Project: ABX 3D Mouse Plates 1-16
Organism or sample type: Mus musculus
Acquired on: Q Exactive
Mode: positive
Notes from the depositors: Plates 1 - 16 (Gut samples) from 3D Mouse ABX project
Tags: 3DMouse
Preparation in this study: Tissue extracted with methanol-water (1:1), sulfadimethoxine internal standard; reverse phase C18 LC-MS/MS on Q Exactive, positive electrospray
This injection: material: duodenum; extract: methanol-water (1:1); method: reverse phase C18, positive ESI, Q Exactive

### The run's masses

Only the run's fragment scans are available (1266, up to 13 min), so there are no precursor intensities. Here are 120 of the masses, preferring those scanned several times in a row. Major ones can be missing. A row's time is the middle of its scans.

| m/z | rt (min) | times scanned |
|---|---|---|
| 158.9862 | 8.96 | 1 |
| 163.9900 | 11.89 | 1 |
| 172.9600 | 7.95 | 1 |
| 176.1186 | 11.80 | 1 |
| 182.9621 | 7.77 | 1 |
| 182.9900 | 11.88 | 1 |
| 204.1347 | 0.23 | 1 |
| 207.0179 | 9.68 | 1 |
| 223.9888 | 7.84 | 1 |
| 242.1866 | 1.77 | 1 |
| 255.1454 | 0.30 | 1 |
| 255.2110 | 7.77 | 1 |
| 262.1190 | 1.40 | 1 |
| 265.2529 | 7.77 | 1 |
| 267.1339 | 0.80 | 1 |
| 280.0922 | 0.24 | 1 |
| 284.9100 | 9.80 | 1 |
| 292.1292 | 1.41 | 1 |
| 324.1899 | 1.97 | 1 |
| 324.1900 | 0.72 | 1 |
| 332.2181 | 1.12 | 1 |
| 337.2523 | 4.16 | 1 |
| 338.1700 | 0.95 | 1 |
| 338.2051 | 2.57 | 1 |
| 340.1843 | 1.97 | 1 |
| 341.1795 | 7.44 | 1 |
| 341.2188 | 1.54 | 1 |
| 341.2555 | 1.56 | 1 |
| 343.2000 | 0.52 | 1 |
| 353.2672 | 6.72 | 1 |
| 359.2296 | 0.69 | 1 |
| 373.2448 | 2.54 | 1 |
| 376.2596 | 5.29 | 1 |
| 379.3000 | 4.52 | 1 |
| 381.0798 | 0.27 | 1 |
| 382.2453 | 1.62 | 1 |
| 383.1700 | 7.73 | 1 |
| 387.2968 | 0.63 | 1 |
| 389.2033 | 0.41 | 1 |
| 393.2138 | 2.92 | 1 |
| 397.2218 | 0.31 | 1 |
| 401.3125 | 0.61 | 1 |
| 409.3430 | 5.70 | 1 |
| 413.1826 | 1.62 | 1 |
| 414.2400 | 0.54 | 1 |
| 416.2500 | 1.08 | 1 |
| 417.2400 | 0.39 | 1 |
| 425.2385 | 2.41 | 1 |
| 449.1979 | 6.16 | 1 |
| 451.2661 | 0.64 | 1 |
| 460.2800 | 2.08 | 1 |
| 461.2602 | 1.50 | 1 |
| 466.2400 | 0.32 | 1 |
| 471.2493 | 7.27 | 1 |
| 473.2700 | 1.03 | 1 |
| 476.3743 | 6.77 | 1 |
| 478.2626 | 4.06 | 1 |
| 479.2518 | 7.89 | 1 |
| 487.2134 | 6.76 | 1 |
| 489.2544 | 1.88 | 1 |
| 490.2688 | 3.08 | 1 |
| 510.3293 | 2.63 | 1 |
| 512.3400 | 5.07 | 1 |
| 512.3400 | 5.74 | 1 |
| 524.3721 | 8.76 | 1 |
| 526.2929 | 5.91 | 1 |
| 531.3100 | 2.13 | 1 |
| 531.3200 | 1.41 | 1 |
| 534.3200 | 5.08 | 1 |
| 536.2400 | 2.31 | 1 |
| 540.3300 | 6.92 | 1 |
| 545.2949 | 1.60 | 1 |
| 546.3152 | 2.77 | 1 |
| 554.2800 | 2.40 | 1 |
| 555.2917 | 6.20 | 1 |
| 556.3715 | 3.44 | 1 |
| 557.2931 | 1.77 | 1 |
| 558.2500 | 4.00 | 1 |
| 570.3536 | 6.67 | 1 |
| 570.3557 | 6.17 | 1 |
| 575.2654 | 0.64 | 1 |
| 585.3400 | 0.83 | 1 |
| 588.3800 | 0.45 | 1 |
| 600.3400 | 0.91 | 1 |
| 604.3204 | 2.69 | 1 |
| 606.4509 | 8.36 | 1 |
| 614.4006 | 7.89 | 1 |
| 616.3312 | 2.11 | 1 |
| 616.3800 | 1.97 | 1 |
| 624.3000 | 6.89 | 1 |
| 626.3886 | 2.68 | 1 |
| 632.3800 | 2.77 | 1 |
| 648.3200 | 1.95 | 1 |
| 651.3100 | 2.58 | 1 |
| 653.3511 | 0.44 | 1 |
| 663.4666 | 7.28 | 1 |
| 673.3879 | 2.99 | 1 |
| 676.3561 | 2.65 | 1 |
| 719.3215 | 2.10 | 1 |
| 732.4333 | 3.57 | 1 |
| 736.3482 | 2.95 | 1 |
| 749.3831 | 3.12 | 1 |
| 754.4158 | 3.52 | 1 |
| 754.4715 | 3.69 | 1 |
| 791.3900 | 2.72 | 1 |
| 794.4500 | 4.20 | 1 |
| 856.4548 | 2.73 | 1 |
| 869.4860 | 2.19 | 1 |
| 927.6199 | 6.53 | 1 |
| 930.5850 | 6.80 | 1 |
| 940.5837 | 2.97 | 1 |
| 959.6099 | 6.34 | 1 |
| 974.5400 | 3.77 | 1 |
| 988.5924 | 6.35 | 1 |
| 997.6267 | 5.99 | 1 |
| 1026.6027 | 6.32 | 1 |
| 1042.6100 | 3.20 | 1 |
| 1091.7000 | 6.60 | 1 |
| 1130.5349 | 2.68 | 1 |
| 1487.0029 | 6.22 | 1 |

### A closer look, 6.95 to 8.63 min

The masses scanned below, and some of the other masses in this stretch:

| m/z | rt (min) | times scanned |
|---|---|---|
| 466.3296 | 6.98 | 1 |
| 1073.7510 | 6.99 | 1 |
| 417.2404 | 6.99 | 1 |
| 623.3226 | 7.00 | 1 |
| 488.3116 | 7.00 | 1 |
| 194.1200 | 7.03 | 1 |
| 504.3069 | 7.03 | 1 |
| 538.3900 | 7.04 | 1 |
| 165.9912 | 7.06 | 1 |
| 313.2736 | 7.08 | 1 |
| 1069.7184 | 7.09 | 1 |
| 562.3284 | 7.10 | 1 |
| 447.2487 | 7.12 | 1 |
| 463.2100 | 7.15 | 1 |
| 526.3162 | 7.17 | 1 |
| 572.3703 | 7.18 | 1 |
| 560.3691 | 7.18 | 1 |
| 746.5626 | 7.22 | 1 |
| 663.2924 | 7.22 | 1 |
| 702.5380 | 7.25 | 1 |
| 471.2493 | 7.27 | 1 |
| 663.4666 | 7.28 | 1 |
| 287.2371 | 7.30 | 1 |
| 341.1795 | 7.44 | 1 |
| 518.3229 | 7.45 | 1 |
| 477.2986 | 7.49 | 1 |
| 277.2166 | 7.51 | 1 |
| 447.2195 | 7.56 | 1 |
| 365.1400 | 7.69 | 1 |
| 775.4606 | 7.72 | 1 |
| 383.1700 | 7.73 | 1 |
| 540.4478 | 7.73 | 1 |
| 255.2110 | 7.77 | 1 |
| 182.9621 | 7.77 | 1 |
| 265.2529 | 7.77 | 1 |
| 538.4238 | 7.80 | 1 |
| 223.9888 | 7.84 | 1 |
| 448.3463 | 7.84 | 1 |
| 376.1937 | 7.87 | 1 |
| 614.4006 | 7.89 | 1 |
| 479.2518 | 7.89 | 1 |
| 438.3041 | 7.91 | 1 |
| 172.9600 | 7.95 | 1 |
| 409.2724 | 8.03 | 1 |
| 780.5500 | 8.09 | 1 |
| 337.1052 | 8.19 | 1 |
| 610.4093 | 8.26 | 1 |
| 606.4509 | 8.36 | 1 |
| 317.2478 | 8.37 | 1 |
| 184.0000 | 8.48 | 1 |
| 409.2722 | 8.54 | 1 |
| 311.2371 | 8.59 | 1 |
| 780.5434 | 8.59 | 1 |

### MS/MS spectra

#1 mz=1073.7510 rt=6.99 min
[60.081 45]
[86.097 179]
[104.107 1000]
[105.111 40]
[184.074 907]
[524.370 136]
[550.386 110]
Low-mass fragments fit 104.107 C5H14NO+, 86.097 C5H12N+. Commonly read as 104.107 (choline), though other structures fit.

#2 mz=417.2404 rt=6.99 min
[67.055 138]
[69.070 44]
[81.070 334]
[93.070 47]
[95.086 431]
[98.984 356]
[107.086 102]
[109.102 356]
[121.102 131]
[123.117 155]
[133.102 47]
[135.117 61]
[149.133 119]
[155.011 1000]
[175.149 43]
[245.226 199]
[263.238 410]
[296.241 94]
Best ion formula, uncertain: C21H38O6P+. Confidence 0.64.
Chance of each structure for C21H37O6P [M+H]+:
  CPA(18:2(9Z,12Z)/0:0), CCCCCC=CCC=CCCCCCCCC(=O)OCC1COP(=O)(O)O1 (43%)
  not listed (57%)
Annotated peaks:
  m/z 263.238 C18H31O+ (C3H7O5P lost)
  m/z 245.226 C18H29+ (C3H9O6P lost)
  m/z 175.149 C13H19+
  m/z 155.011 C3H8O5P+
  m/z 149.133 C11H17+
  m/z 135.117 C10H15+
  m/z 133.102 C10H13+
  m/z 123.117 C9H15+
  m/z 121.102 C9H13+
  m/z 109.102 C8H13+
  m/z 107.086 C8H11+
  m/z 98.984 H4O4P+
  m/z 95.086 C7H11+
  m/z 93.070 C7H9+
  m/z 81.070 C6H9+
  m/z 69.070 C5H9+
  m/z 67.055 C5H7+

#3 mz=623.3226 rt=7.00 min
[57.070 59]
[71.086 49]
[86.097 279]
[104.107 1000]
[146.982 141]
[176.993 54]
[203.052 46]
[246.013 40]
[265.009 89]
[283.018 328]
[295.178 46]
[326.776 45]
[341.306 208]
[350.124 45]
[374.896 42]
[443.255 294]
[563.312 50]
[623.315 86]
Low-mass fragments fit 104.107 C5H14NO+, 86.097 C5H12N+, 57.070 C4H9+. Commonly read as 104.107 (choline), 86.097 (leucine or isoleucine immonium), though other structures fit.

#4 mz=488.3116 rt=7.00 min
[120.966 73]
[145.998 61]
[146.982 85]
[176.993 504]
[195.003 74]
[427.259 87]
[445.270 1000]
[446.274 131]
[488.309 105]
Probably LPE O-18:1, C23H48NO6P, as [M+Na]+. Confidence 0.72.
Annotated peaks:
  m/z 488.309 C23H48NNaO6P+ (precursor)
  m/z 445.270 C21H43NaO6P+ (C2H5N lost)
  m/z 427.259 C21H41NaO5P+ (C2H7NO lost)
  m/z 195.003 C3H9NaO6P+
  m/z 176.993 C3H7NaO5P+
  m/z 146.982 C2H5NaO4P+
  m/z 145.998 C2H6NNaO3P+

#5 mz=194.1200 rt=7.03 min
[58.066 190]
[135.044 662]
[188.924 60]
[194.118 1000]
C11H16NO2+; most likely C11H15NO2 as [M+H]+. No structure assigned. Confidence 0.90.
Chance of each structure for C11H15NO2 [M+H]+:
  Butyl 4-aminobenzoate, CCCCOC(=O)c1ccc(N)cc1 (30%)
  pentyl pyridine-4-carboxylate, CCCCCOC(=O)c1ccncc1 (7%)
  not listed (63%)
Annotated peaks:
  m/z 194.118 C11H16NO2+ (precursor)
  m/z 135.044 C8H7O2+ (C3H9N lost)
  m/z 58.066 C3H8N+ (C8H8O2 lost)

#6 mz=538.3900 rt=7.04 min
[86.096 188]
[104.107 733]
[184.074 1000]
Tentatively the lipid LPC 19:0 (C27H56NO7P, [M+H]+). Confidence 0.56.
Annotated peaks:
  m/z 184.074 C5H15NO4P+
  m/z 104.107 C5H14NO+
  m/z 86.096 C5H12N+

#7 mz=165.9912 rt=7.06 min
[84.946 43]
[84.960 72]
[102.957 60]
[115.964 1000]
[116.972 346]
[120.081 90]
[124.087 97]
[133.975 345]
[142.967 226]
Reads as inorganic or metal-containing ion. Confidence 0.80.

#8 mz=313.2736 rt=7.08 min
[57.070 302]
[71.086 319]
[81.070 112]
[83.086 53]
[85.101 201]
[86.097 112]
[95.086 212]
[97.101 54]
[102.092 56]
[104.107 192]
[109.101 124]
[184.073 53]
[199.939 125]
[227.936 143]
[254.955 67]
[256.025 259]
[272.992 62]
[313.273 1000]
Low-mass fragments fit 109.101 C8H13+, 104.107 C5H14NO+, 102.092 C5H12NO+, 97.101 C7H13+, 95.086 C7H11+, 86.097 C5H12N+, 85.101 C6H13+, 83.086 C6H11+, 81.070 C6H9+, 71.086 C5H11+, 57.070 C4H9+. Commonly read as 104.107 (choline), though other structures fit.

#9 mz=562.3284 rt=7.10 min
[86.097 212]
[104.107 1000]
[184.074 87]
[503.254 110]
Tentatively the lipid LPC 18:0 (C26H54NO7P, [M+K]+). Confidence 0.56.
Annotated peaks:
  m/z 503.254 C23H45KO7P+ (C3H9N lost)
  m/z 104.107 C5H14NO+
  m/z 86.097 C5H12N+

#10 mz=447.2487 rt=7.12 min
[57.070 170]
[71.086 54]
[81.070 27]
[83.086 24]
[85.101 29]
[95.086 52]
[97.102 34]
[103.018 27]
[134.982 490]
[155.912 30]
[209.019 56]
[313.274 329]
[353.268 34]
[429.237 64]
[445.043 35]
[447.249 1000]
[M+Na]+ of C20H41O7P; a weak lead is CCCCCCCCCCCCCCCC(=O)OCC(O)COP(=O)(O)OC or something close to it. Confidence 0.57. Likely class: Glycerophospholipids.
Annotated peaks:
  m/z 447.249 C20H41NaO7P+ (precursor)
  m/z 429.237 C20H39NaO6P+ (H2O lost)
  m/z 353.268 C19H38NaO4+ (CH3O3P lost)
  m/z 313.274 C19H37O3+ (CH4NaO4P lost)
  m/z 209.019 C4H11NaO6P+
  m/z 134.982 CH5NaO4P+
  m/z 97.102 C7H13+
  m/z 95.086 C7H11+
  m/z 85.101 C6H13+
  m/z 83.086 C6H11+
  m/z 81.070 C6H9+
  m/z 71.086 C5H11+
  m/z 57.070 C4H9+

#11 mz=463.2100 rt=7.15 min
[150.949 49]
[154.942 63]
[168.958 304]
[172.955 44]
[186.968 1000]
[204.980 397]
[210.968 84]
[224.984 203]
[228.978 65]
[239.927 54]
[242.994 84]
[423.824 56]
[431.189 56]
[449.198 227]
Not annotated.

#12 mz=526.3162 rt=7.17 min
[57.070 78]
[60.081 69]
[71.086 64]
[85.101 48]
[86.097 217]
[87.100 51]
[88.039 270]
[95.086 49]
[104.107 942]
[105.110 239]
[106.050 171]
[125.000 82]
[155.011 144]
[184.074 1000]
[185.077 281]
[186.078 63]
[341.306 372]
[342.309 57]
Tentatively the lipid LPS 18:0 (C24H48NO9P, [M+H]+). Confidence 0.67.
Annotated peaks:
  m/z 341.306 C21H41O3+ (C3H8NO6P lost)
  m/z 184.074 C5H15NO4P+
  m/z 155.011 C3H8O5P+
  m/z 125.000 C2H6O4P+
  m/z 106.050 C3H8NO3+
  m/z 104.107 C5H14NO+
  m/z 95.086 C7H11+
  m/z 88.039 C3H6NO2+
  m/z 86.097 C5H12N+
  m/z 85.101 C6H13+
  m/z 71.086 C5H11+
  m/z 60.081 C3H10N+
  m/z 57.070 C4H9+

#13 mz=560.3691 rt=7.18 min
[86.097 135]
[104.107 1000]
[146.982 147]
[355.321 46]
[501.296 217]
Tentatively the lipid LPC 19:0 (C27H56NO7P, [M+Na]+). Confidence 0.50.
Annotated peaks:
  m/z 501.296 C24H47NaO7P+ (C3H9N lost)
  m/z 355.321 C22H43O3+
  m/z 146.982 C2H5NaO4P+
  m/z 104.107 C5H14NO+
  m/z 86.097 C5H12N+

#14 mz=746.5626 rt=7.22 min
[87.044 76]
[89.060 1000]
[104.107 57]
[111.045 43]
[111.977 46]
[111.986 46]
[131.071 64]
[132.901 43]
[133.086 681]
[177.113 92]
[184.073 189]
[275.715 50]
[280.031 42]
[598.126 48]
Best ion formula, uncertain: C37H80NO13+. Confidence 0.66. Likely class: Organooxygen compounds.
Chance of each structure for C37H76O13 [M+NH4]+:
  CCCCCCCCCCCCCOCCOCCOCCOCCOCCOCCOCCOCCOCCOCCOCCOCCO (16%)
  CCCCCCCCCCCC(C)OCCOCCOCCOCCOCCOCCOCCOCCOCCOCCOCCOCCO (in silico) (6%)
  not listed (78%)
Annotated peaks:
  m/z 177.113 C8H17O4+
  m/z 133.086 C6H13O3+
  m/z 131.071 C6H11O3+
  m/z 111.045 C6H7O2+
  m/z 89.060 C4H9O2+
  m/z 87.044 C4H7O2+

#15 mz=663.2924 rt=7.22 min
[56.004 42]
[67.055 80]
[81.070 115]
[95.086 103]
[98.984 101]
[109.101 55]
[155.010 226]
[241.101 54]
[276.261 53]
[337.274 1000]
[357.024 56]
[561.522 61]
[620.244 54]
Low-mass fragments fit 109.101 C8H13+, 95.086 C7H11+, 81.070 C6H9+, 67.055 C5H7+. Candidate ion formulas, none certain: C39H44NaO8+, score 0.14.

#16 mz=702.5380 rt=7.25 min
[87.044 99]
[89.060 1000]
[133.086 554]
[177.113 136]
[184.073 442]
Low-mass fragments fit 133.086 C6H13O3+, 89.060 C4H9O2+, 87.044 C4H7O2+. Commonly read as 133.086 (polyethylene glycol unit), 89.060 (polyethylene glycol unit), though other structures fit.

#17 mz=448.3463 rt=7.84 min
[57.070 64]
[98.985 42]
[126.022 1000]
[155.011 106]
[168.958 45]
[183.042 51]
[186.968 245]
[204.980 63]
C24H50NO4S+; most likely C24H49NO4S as [M+H]+. No structure assigned. Confidence 0.76.
Chance of each structure for C24H49NO4S [M+H]+:
  N-docosanoyltaurine, CCCCCCCCCCCCCCCCCCCCCC(=O)NCCS(=O)(=O)O (48%)
  not listed (52%)
Annotated peaks:
  m/z 126.022 C2H8NO3S+
  m/z 57.070 C4H9+

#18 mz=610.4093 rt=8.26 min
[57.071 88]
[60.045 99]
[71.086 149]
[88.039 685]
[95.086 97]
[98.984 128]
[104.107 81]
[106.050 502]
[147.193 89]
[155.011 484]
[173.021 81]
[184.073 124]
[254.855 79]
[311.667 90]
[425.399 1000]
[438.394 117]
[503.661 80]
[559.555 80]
Tentatively the lipid LPS 24:0 (C30H60NO9P, [M+H]+). Confidence 0.65.
Annotated peaks:
  m/z 438.394 C27H52NO3+ (C3H9O6P lost)
  m/z 425.399 C27H53O3+ (C3H8NO6P lost)
  m/z 184.073 C5H15NO4P+
  m/z 173.021 C3H10O6P+
  m/z 155.011 C3H8O5P+
  m/z 106.050 C3H8NO3+
  m/z 104.107 C5H14NO+
  m/z 98.984 H4O4P+
  m/z 95.086 C7H11+
  m/z 88.039 C3H6NO2+
  m/z 71.086 C5H11+
  m/z 60.045 C2H6NO+
  m/z 57.071 C4H9+

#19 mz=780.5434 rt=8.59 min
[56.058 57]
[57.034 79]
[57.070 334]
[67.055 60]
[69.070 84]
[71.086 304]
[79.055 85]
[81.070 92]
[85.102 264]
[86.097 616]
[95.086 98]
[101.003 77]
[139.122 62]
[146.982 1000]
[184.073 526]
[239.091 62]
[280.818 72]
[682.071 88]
Low-mass fragments fit 95.086 C7H11+, 86.097 C5H12N+, 85.102 C6H13+, 81.070 C6H9+, 79.055 C6H7+, 71.086 C5H11+, 69.070 C5H9+, 67.055 C5H7+, 57.070 C4H9+, 57.034 C3H5O+.

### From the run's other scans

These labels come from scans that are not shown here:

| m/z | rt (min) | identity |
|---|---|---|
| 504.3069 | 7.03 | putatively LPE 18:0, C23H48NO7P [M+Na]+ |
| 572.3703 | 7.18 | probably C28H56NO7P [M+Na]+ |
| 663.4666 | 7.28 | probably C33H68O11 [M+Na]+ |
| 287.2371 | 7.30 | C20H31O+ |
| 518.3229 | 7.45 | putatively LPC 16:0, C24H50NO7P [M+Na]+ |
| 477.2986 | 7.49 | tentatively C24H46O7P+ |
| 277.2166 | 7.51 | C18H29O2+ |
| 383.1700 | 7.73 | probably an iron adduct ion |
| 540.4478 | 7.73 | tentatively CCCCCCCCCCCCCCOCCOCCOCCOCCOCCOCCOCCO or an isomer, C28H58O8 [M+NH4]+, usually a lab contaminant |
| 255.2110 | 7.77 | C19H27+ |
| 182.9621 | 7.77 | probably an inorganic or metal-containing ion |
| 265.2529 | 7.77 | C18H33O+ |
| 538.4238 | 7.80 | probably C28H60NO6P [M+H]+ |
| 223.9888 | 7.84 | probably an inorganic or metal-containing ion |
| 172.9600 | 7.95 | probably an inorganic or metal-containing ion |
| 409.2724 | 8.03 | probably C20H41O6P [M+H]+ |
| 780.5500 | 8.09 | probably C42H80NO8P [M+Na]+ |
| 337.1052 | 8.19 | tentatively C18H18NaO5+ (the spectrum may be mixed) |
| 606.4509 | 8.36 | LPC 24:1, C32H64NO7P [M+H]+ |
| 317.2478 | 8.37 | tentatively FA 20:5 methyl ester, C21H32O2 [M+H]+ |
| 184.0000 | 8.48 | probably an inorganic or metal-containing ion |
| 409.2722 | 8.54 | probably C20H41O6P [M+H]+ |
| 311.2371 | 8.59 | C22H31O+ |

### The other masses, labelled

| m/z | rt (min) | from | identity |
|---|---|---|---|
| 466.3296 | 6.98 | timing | probably [M+H]+ of the molecule that gives 488.3116 (likely LPE O-18:1) |
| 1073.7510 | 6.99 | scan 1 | not assigned |
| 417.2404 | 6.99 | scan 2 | tentatively C21H38O6P+ |
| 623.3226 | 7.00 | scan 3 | not assigned |
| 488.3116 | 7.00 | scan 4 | likely LPE O-18:1, C23H48NO6P [M+Na]+ |
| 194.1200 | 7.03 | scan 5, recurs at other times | probably C11H15NO2 [M+H]+ (perhaps background, or a peak's tail) |
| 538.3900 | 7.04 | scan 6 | tentatively LPC 19:0, C27H56NO7P [M+H]+ |
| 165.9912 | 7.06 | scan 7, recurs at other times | probably an inorganic or metal-containing ion (perhaps background, or a peak's tail) |
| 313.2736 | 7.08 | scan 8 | not assigned |
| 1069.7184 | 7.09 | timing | probably [2M+Na]+ of the molecule that gives 562.3284 (tentatively LPC 18:0) |
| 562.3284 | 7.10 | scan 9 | tentatively LPC 18:0, C26H54NO7P [M+K]+ |
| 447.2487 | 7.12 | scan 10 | tentatively CCCCCCCCCCCCCCCC(=O)OCC(O)COP(=O)(O)OC or an isomer, C20H41O7P [M+Na]+ |
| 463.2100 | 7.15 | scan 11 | not assigned |
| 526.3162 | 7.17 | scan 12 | tentatively LPS 18:0, C24H48NO9P [M+H]+ |
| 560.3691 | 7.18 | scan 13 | tentatively LPC 19:0, C27H56NO7P [M+Na]+ |
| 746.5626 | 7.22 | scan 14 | tentatively C37H80NO13+ |
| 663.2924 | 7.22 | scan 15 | not assigned |
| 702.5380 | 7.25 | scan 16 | not assigned |
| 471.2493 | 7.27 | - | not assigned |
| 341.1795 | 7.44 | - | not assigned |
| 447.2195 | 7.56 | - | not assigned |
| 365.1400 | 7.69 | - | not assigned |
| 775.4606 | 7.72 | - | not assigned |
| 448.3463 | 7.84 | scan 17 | probably C24H49NO4S [M+H]+ |
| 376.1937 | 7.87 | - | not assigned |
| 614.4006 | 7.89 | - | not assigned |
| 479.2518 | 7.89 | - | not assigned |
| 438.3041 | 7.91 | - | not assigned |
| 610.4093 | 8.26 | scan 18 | tentatively LPS 24:0, C30H60NO9P [M+H]+ |
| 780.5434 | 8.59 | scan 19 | not assigned |

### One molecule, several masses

- At 7.00 min, 2 masses probably come from one molecule, likely LPE O-18:1 (C23H48NO6P): 488.3116 [M+Na]+ and 466.3296 [M+H]+.
- At 7.10 min, 2 masses probably come from one molecule, tentatively LPC 18:0 (C26H54NO7P): 562.3284 [M+K]+ and 1069.7184 [2M+Na]+.